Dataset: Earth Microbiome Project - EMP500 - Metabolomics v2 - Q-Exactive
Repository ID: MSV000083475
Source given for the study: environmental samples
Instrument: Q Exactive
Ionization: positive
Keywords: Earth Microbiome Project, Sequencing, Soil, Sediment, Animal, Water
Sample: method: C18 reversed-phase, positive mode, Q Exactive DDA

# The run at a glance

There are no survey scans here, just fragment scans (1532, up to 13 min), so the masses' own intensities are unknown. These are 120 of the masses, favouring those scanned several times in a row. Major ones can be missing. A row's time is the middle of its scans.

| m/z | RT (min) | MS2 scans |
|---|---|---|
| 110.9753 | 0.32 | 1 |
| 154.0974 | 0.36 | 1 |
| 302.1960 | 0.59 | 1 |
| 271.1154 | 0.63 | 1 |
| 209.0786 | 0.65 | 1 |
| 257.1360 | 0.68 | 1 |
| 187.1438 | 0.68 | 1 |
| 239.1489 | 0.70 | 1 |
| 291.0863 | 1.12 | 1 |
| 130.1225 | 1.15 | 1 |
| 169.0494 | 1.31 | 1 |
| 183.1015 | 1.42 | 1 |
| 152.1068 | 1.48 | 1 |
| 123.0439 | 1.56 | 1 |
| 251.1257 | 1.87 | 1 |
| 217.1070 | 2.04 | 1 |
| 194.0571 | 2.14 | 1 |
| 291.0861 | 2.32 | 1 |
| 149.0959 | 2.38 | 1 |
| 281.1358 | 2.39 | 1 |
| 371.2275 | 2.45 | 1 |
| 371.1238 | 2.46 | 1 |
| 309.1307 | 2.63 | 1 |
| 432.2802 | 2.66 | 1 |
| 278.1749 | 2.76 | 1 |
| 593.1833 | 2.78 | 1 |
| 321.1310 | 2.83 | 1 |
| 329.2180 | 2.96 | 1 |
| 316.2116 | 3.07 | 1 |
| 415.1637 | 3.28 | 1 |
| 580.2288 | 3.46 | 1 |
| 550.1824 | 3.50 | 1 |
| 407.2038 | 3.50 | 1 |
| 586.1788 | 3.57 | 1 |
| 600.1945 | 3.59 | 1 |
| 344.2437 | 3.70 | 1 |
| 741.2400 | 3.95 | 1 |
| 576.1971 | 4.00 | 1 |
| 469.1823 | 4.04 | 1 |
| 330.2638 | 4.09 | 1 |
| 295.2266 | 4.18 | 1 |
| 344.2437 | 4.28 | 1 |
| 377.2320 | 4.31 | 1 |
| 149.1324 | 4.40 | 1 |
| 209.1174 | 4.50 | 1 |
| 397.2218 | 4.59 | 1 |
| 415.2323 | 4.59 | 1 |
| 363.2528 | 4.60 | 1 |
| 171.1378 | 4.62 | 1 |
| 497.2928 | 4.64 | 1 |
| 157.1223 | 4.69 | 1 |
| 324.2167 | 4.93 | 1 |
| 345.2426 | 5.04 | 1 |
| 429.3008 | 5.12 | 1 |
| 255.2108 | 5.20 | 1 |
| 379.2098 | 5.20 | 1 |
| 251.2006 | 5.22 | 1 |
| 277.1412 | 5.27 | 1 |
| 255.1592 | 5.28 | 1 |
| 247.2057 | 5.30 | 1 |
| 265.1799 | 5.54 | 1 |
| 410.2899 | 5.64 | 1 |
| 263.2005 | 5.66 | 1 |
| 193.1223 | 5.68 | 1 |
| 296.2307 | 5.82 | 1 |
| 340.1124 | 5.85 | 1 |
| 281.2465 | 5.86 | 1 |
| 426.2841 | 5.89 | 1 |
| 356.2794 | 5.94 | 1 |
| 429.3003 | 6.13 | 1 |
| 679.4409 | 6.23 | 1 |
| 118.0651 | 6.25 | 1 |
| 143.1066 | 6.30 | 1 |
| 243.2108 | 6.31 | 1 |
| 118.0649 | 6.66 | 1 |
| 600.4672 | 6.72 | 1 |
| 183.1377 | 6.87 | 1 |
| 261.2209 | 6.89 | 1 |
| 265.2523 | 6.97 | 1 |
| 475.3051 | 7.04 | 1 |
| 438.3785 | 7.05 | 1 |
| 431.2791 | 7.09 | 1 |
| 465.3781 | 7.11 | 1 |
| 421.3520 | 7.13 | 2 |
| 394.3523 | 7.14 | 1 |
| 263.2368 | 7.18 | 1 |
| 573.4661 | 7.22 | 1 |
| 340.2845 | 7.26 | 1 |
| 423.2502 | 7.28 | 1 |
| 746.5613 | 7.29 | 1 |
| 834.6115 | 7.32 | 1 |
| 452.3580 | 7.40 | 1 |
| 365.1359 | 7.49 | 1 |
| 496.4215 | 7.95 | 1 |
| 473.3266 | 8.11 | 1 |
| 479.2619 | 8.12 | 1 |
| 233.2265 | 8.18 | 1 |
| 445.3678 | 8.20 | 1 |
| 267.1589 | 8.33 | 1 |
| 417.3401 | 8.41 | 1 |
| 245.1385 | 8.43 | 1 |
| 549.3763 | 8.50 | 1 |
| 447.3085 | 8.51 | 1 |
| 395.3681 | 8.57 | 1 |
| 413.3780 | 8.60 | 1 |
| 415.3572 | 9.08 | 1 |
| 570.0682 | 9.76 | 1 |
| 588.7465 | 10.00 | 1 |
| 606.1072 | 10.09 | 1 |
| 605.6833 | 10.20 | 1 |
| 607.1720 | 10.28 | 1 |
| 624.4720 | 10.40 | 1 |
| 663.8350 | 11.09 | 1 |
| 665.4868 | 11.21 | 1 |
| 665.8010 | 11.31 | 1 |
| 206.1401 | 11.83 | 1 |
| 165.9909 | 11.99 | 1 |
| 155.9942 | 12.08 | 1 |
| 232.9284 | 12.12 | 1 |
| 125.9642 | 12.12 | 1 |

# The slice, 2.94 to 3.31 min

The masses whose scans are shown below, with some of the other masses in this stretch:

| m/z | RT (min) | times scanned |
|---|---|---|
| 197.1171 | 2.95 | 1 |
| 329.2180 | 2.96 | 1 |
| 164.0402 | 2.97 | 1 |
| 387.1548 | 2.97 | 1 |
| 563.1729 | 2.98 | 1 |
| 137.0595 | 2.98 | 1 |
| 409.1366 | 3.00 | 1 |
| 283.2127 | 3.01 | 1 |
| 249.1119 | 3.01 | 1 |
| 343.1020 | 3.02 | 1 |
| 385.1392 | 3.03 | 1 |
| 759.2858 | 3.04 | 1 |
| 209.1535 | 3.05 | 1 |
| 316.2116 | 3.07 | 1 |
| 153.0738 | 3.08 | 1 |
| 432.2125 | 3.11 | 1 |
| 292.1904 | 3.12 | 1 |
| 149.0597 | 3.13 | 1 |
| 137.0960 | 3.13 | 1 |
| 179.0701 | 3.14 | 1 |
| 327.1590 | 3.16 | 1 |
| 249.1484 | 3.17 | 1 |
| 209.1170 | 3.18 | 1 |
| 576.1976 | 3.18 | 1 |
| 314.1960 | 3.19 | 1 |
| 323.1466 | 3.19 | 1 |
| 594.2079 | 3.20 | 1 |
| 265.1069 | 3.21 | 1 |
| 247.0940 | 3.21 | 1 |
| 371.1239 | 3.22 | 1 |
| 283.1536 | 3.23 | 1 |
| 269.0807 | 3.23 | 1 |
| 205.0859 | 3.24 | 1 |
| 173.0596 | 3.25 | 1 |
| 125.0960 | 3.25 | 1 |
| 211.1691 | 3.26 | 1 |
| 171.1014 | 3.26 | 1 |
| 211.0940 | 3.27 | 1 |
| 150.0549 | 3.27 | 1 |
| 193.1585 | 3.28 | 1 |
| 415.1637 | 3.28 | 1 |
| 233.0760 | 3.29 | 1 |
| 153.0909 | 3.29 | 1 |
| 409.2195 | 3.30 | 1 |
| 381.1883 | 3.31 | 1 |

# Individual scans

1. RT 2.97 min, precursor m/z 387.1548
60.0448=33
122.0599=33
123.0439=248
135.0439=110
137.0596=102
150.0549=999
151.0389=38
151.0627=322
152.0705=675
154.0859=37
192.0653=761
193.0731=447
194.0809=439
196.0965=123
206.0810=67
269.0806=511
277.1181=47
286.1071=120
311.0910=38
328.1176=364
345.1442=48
Tentatively N-Acetyldopamine dimer-3, CC(=O)NCCc1ccc2c(c1)OC(NC(C)=O)C(c1ccc(O)c(O)c1)O2 or a related isomer (C20H22N2O6, [M+H]+).
Structure candidates for C20H22N2O6 [M+H]+, most likely first: N-Acetyldopamine dimer-3, CC(=O)NCCc1ccc2c(c1)OC(NC(C)=O)C(c1ccc(O)c(O)c1)O2, p=0.25; N-Acetyldopamine dimer-1, CC(=O)NCCc1ccc2c(c1)OC(c1ccc(O)c(O)c1)C(NC(C)=O)O2, p=0.25; other, p=0.50
Fragment ions: m/z 345.1442 C18H21N2O5+ (loss of C2H2O); m/z 328.1176 C18H18NO5+ (loss of C2H5NO); m/z 286.1071 C16H16NO4+; m/z 277.1181 C14H17N2O4+; m/z 269.0806 C16H13O4+; m/z 206.0810 C11H12NO3+; m/z 196.0965 C10H14NO3+; m/z 194.0809 C10H12NO3+; m/z 193.0731 C10H11NO3+•; m/z 192.0653 C10H10NO3+; m/z 152.0705 C8H10NO2+; m/z 151.0627 C8H9NO2+•; m/z 150.0549 C8H8NO2+; m/z 137.0596 C8H9O2+; m/z 135.0439 C8H7O2+; m/z 123.0439 C7H7O2+

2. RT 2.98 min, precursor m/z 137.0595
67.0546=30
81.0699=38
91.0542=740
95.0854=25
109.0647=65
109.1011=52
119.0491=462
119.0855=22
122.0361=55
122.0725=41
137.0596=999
Composition C8H9O2+; not identified further.
Structure candidates for C8H8O2 [M+H]+, most likely first: 3-ethylcyclohexa-3,5-diene-1,2-dione, CCC1=CC=CC(=O)C1=O, p=0.10; 4-ethylcyclohexa-3,5-diene-1,2-dione, CCC1=CC(=O)C(=O)C=C1, p=0.06; CC(O)=C1C=CC=CC1=O, p=0.04; 2-hydroxy-3-methylcyclohepta-2,4,6-trien-1-one, Cc1ccccc(=O)c1O, p=0.04; other, p=0.76
Fragment ions: m/z 137.0596 C8H9O2+ precursor; m/z 119.0491 C8H7O+ (loss of H2O); m/z 109.0647 C7H9O+ (loss of CO); m/z 91.0542 C7H7+ (loss of CH2O2); m/z 81.0699 C6H9+ (loss of C2O2); m/z 67.0546 C5H7+ (loss of C3H2O2)

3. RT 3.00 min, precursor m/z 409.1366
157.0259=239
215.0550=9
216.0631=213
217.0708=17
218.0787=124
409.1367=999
Appears at about the same time as scan 1, and the two masses fit one molecule, C20H22N2O6, as [M+H]+ there and [M+Na]+ here. So this ion is probably C20H22N2NaO6+.
Fragment ions: m/z 409.1367 C20H22N2NaO6+ precursor; m/z 218.0787 C10H13NNaO3+; m/z 217.0708 C9H13O6+; m/z 216.0631 C10H11NNaO3+; m/z 157.0259 C8H6NaO2+

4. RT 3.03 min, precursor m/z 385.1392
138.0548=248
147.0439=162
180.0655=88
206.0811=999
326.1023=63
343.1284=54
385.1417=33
Ion C20H21N2O6+, likely [M+H]+ of C20H20N2O6; structure open.
Fragment ions: m/z 385.1417 C20H21N2O6+ precursor; m/z 343.1284 C18H19N2O5+ (loss of C2H2O); m/z 326.1023 C18H16NO5+ (loss of C2H5NO); m/z 206.0811 C11H12NO3+; m/z 180.0655 C9H10NO3+; m/z 147.0439 C9H7O2+; m/z 138.0548 C7H8NO2+

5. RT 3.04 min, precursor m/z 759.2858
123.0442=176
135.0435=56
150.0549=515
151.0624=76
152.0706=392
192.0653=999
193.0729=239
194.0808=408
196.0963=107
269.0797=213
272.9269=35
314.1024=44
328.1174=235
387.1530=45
Fragments with one fitting formula: 152.0706 C8H10NO2+, 123.0442 C7H7O2+.

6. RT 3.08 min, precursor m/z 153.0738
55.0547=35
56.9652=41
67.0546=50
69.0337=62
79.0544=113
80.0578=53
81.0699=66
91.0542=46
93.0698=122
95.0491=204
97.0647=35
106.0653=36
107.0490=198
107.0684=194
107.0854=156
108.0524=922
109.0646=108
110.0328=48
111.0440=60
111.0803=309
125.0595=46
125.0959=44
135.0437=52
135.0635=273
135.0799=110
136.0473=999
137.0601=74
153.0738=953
Precursor loses NH3 to 136.0473, H2O to 135.0635, CH3NO to 108.0524, CH2O2 to 107.0684. Fragments with one fitting formula: 107.0854 C8H11+, 93.0698 C7H9+, 81.0699 C6H9+, 79.0544 C6H7+.

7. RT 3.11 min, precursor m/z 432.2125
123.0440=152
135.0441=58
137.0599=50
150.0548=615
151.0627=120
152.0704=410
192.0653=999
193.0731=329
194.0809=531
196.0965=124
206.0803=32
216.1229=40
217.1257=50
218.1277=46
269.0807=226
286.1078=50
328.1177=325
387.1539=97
Best ion formula, uncertain: C22H30N3O6+.
Fragment ions: m/z 387.1539 C20H23N2O6+ (loss of C2H7N); m/z 328.1177 C18H18NO5+; m/z 286.1078 C16H16NO4+; m/z 269.0807 C16H13O4+; m/z 196.0965 C10H14NO3+; m/z 194.0809 C10H12NO3+; m/z 193.0731 C10H11NO3+•; m/z 192.0653 C10H10NO3+; m/z 152.0704 C8H10NO2+; m/z 151.0627 C8H9NO2+•; m/z 150.0548 C8H8NO2+; m/z 137.0599 C8H9O2+; m/z 135.0441 C8H7O2+; m/z 123.0440 C7H7O2+

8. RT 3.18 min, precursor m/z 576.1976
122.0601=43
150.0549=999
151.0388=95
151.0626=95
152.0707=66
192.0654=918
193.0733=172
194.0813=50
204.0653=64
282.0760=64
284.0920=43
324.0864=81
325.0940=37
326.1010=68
Tentatively CC(=O)NC=Cc1ccc2c(c1)OC(c1ccc3c(c1)OC(c1ccc(O)c(O)c1)C(NC(C)=O)O3)C(NC(C)=O)O2 or a related isomer (C30H29N3O9, [M+H]+).
Structure candidates for C30H29N3O9 [M+H]+, most likely first: CC(=O)NC=Cc1ccc2c(c1)OC(c1ccc3c(c1)OC(c1ccc(O)c(O)c1)C(NC(C)=O)O3)C(NC(C)=O)O2, p=0.28; CC(=O)NC=Cc1ccc2c(c1)OC(NC(C)=O)C(c1ccc3c(c1)OC(NC(C)=O)C(c1ccc(O)c(O)c1)O3)O2 (in silico), p=0.03; other, p=0.69
Fragment ions: m/z 324.0864 C18H14NO5+; m/z 284.0920 C16H14NO4+; m/z 282.0760 C16H12NO4+; m/z 204.0653 C11H10NO3+; m/z 194.0813 C10H12NO3+; m/z 193.0733 C10H11NO3+•; m/z 192.0654 C10H10NO3+; m/z 152.0707 C8H10NO2+; m/z 151.0388 C8H7O3+; m/z 150.0549 C8H8NO2+; m/z 122.0601 C7H8NO+

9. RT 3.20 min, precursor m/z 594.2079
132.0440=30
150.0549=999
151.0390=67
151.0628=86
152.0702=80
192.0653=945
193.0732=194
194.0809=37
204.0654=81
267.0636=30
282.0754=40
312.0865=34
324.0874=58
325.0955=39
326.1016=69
Best ion formula, uncertain: C30H32N3O10+. Another ion of the same compound would help confirm this.
Fragment ions: m/z 326.1016 C18H16NO5+; m/z 324.0874 C18H14NO5+; m/z 282.0754 C16H12NO4+; m/z 204.0654 C11H10NO3+; m/z 193.0732 C10H11NO3+•; m/z 192.0653 C10H10NO3+; m/z 152.0702 C8H10NO2+; m/z 151.0390 C8H7O3+; m/z 150.0549 C8H8NO2+

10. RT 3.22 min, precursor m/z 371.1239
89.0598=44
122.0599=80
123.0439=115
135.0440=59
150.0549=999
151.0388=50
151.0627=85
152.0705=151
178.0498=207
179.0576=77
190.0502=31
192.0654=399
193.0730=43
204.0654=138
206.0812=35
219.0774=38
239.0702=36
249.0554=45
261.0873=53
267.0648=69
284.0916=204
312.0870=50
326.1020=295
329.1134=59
Best ion formula, uncertain: C19H19N2O6+.
Fragment ions: m/z 329.1134 C17H17N2O5+ (loss of C2H2O); m/z 326.1020 C18H16NO5+ (loss of CH3NO); m/z 312.0870 C17H14NO5+ (loss of C2H5NO); m/z 284.0916 C16H14NO4+ (loss of C3H5NO2); m/z 267.0648 C16H11O4+; m/z 261.0873 C13H13N2O4+; m/z 249.0554 C16H9O3+; m/z 204.0654 C11H10NO3+; m/z 192.0654 C10H10NO3+; m/z 178.0498 C9H8NO3+; m/z 152.0705 C8H10NO2+; m/z 151.0388 C8H7O3+; m/z 150.0549 C8H8NO2+; m/z 135.0440 C8H7O2+; m/z 123.0439 C7H7O2+; m/z 122.0599 C7H8NO+; m/z 89.0598 C4H9O2+

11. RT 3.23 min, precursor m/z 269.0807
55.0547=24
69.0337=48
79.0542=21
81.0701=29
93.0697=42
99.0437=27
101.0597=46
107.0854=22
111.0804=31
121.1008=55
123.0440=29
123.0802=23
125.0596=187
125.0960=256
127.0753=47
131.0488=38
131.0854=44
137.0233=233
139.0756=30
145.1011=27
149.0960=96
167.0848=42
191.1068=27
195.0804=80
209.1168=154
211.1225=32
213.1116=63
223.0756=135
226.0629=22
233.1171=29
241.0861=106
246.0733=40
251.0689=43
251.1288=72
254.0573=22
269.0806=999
Composition C16H13O4+; not identified further.

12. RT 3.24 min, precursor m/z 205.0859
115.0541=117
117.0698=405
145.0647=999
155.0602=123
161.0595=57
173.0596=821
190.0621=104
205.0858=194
Composition C12H13O3+; not identified further. Likely class: Naphthalenes.
Fragment ions: m/z 205.0858 C12H13O3+ precursor; m/z 190.0621 C11H10O3+•; m/z 173.0596 C11H9O2+ (loss of CH4O); m/z 161.0595 C10H9O2+ (loss of C2H4O); m/z 145.0647 C10H9O+ (loss of C2H4O2); m/z 117.0698 C9H9+ (loss of C3H4O3); m/z 115.0541 C9H7+ (loss of C3H6O3)

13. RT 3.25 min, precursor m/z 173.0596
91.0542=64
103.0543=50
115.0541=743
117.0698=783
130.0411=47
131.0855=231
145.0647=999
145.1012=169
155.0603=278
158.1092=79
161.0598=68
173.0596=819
Composition C11H9O2+; not identified further.
Fragment ions: m/z 173.0596 C11H9O2+ precursor; m/z 145.0647 C10H9O+ (loss of CO); m/z 117.0698 C9H9+ (loss of C2O2); m/z 115.0541 C9H7+ (loss of C2H2O2); m/z 103.0543 C8H7+ (loss of C3H2O2); m/z 91.0542 C7H7+ (loss of C4H2O2)

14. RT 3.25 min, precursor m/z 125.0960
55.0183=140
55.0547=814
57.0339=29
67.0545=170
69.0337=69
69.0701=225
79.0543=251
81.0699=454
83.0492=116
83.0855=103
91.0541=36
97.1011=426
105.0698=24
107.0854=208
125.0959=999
Composition C8H13O+; not identified further.
Fragment ions: m/z 125.0959 C8H13O+ precursor; m/z 107.0854 C8H11+ (loss of H2O); m/z 97.1011 C7H13+ (loss of CO); m/z 91.0541 C7H7+; m/z 83.0855 C6H11+ (loss of C2H2O); m/z 83.0492 C5H7O+ (loss of C3H6); m/z 81.0699 C6H9+ (loss of C2H4O); m/z 79.0543 C6H7+ (loss of C2H6O); m/z 69.0701 C5H9+ (loss of C3H4O); m/z 69.0337 C4H5O+ (loss of C4H8); m/z 67.0545 C5H7+ (loss of C3H6O); m/z 55.0547 C4H7+ (loss of C4H6O); m/z 55.0183 C3H3O+ (loss of C5H10)

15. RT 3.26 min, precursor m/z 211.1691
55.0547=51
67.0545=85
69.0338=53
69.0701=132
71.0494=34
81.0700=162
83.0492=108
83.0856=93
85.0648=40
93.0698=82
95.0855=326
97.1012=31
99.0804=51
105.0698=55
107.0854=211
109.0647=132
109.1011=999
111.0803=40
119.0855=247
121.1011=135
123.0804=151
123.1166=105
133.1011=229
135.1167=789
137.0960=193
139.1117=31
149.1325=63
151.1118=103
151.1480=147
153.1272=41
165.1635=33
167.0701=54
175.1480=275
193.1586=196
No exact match. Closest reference: 12-Hydroxy lauric acid, O=C(O)CCCCCCCCCCCO ([M+H-H2O]+ 199.1693), shifted by +12.0000 (+C). Ion formula C13H23O2+. Treat the relationship as a lead only.
Fragment ions: m/z 193.1586 C13H21O+ (loss of H2O); m/z 175.1480 C13H19+ (loss of 2 H2O); m/z 153.1272 C10H17O+ (loss of C3H6O); m/z 151.1480 C11H19+ (loss of C2H4O2); m/z 151.1118 C10H15O+ (loss of C3H8O); m/z 139.1117 C9H15O+ (loss of C4H8O); m/z 137.0960 C9H13O+ (loss of C4H10O); m/z 135.1167 C10H15+ (loss of C3H8O2); m/z 133.1011 C10H13+; m/z 123.1166 C9H15+ (loss of C4H8O2); m/z 123.0804 C8H11O+ (loss of C5H12O); m/z 111.0803 C7H11O+; m/z 109.1011 C8H13+; m/z 109.0647 C7H9O+; m/z 107.0854 C8H11+; m/z 105.0698 C8H9+; m/z 99.0804 C6H11O+; m/z 97.1012 C7H13+; m/z 95.0855 C7H11+; m/z 93.0698 C7H9+; m/z 85.0648 C5H9O+; m/z 83.0856 C6H11+; m/z 83.0492 C5H7O+; m/z 81.0700 C6H9+; m/z 71.0494 C4H7O+; m/z 69.0701 C5H9+; m/z 69.0338 C4H5O+; m/z 67.0545 C5H7+; m/z 55.0547 C4H7+

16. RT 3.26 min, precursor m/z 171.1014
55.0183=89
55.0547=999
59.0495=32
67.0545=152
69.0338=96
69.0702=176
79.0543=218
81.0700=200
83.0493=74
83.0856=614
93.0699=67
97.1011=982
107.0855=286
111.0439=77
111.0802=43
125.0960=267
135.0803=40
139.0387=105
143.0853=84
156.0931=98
Composition C9H15O3+; not identified further.
Fragment ions: m/z 135.0803 C9H11O+ (loss of 2 H2O); m/z 125.0960 C8H13O+ (loss of CH2O2); m/z 111.0802 C7H11O+ (loss of C2H4O2); m/z 111.0439 C6H7O2+ (loss of C3H8O); m/z 107.0855 C8H11+ (loss of CH2O2 + H2O); m/z 97.1011 C7H13+ (loss of C2H2O3); m/z 93.0699 C7H9+ (loss of C2H6O3); m/z 83.0856 C6H11+ (loss of C3H4O3); m/z 83.0493 C5H7O+ (loss of C4H8O2); m/z 81.0700 C6H9+ (loss of C3H6O3); m/z 79.0543 C6H7+ (loss of C3H8O3); m/z 69.0702 C5H9+; m/z 69.0338 C4H5O+; m/z 67.0545 C5H7+; m/z 55.0547 C4H7+; m/z 55.0183 C3H3O+

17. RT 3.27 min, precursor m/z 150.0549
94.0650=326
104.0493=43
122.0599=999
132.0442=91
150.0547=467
Composition C8H8NO2+; not identified further.
Fragment ions: m/z 150.0547 C8H8NO2+ precursor; m/z 132.0442 C8H6NO+ (loss of H2O); m/z 122.0599 C7H8NO+ (loss of CO); m/z 104.0493 C7H6N+ (loss of CH2O2); m/z 94.0650 C6H8N+ (loss of C2O2)

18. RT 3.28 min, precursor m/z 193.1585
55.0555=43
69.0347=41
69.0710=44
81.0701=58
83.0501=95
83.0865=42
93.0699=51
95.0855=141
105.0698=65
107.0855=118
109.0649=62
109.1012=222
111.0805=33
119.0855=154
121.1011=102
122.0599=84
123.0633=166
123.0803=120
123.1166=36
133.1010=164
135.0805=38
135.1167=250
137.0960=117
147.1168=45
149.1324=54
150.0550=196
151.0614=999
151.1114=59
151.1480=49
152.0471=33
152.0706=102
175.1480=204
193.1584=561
Composition C13H21O+; not identified further.
Structure candidates for C13H20O [M+H]+, most likely first: Ionone, CC(=O)C=CC1C(C)=CCCC1(C)C, p=0.25; beta-ionone, CC(=O)C=CC1=C(C)CCCC1(C)C, p=0.13; 1-(2,6,6-trimethylcyclohex-3-en-1-yl)but-2-en-1-one, CC=CC(=O)C1C(C)C=CCC1(C)C, p=0.13; other, p=0.49
Fragment ions: m/z 193.1584 C13H21O+ precursor; m/z 175.1480 C13H19+ (loss of H2O); m/z 151.1480 C11H19+ (loss of C2H2O); m/z 151.1114 C10H15O+ (loss of C3H6); m/z 149.1324 C11H17+ (loss of C2H4O); m/z 147.1168 C11H15+ (loss of C2H6O); m/z 137.0960 C9H13O+ (loss of C4H8); m/z 135.1167 C10H15+ (loss of C3H6O); m/z 133.1010 C10H13+ (loss of C3H8O); m/z 123.0803 C8H11O+ (loss of C5H10); m/z 119.0855 C9H11+ (loss of C4H10O); m/z 109.1012 C8H13+ (loss of C5H8O); m/z 109.0649 C7H9O+ (loss of C6H12); m/z 107.0855 C8H11+ (loss of C5H10O); m/z 105.0698 C8H9+ (loss of C5H12O); m/z 95.0855 C7H11+ (loss of C6H10O); m/z 93.0699 C7H9+; m/z 81.0701 C6H9+

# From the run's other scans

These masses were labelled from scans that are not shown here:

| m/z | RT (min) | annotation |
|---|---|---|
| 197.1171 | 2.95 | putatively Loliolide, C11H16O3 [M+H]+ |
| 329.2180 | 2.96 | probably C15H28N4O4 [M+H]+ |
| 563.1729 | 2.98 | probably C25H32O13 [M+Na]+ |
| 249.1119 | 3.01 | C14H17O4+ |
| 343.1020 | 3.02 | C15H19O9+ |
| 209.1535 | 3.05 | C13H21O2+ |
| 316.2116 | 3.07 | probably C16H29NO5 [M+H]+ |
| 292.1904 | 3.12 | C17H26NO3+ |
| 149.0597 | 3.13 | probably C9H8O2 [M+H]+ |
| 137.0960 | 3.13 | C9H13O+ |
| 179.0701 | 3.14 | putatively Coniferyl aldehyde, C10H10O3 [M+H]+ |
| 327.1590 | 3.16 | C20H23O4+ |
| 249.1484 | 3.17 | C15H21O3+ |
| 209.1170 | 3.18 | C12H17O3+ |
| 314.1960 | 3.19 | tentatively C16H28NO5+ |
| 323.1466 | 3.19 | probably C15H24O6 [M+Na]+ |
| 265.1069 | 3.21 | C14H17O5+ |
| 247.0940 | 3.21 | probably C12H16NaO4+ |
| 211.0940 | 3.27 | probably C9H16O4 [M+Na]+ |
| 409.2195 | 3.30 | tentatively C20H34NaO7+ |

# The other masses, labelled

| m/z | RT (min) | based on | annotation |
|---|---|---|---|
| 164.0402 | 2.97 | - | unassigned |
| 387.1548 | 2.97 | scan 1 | tentatively N-Acetyldopamine dimer-3 or an isomer, C20H22N2O6 [M+H]+ |
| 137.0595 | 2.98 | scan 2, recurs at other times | C8H9O2+ (perhaps background, or a peak's tail) |
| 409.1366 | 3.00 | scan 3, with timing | probably [M+Na]+ of the molecule that gives 387.1548 (tentatively N-Acetyldopamine dimer-3 or an isomer) |
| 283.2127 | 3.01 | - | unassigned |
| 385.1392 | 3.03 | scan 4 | probably C20H20N2O6 [M+H]+ |
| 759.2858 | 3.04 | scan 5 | unassigned |
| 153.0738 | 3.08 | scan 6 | unassigned |
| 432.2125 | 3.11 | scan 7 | tentatively C22H30N3O6+ |
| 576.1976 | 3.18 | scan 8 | tentatively CC(=O)NC=Cc1ccc2c(c1)OC(c1ccc3c(c1)OC(c1ccc(O)c(O)c1)C(NC(C)=O)O3)C(NC(C)=O)O2 or an isomer, C30H29N3O9 [M+H]+ |
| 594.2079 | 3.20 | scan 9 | tentatively C30H32N3O10+ |
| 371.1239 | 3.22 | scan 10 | tentatively C19H19N2O6+ |
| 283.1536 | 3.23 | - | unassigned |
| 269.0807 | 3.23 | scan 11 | probably C16H13O4+ |
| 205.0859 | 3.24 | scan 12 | C12H13O3+ |
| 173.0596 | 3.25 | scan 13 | C11H9O2+ |
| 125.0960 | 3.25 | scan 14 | C8H13O+ |
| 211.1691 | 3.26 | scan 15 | C13H23O2+ |
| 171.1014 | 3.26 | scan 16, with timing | probably [M+H-H2O]+ of the molecule that gives 211.0940 (C9H16O4) |
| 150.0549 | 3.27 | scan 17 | C8H8NO2+ |
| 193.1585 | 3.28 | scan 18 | C13H21O+ |
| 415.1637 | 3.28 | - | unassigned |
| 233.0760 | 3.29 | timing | probably [M+2Na-H]+ of the molecule that gives 211.0940 (C9H16O4) |
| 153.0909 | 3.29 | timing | probably [M+H-2H2O]+ of the molecule that gives 211.0940 (C9H16O4) |
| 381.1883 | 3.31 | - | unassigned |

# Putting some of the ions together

- At 2.97 min, 2 masses probably come from one molecule, tentatively N-Acetyldopamine dimer-3 or an isomer (C20H22N2O6): 387.1548 [M+H]+ and 409.1366 [M+Na]+.
- At 3.27 min, 4 masses probably come from one molecule, C9H16O4: 211.0940 [M+Na]+, 171.1014 [M+H-H2O]+, 153.0909 [M+H-2H2O]+ and 233.0760 [M+2Na-H]+.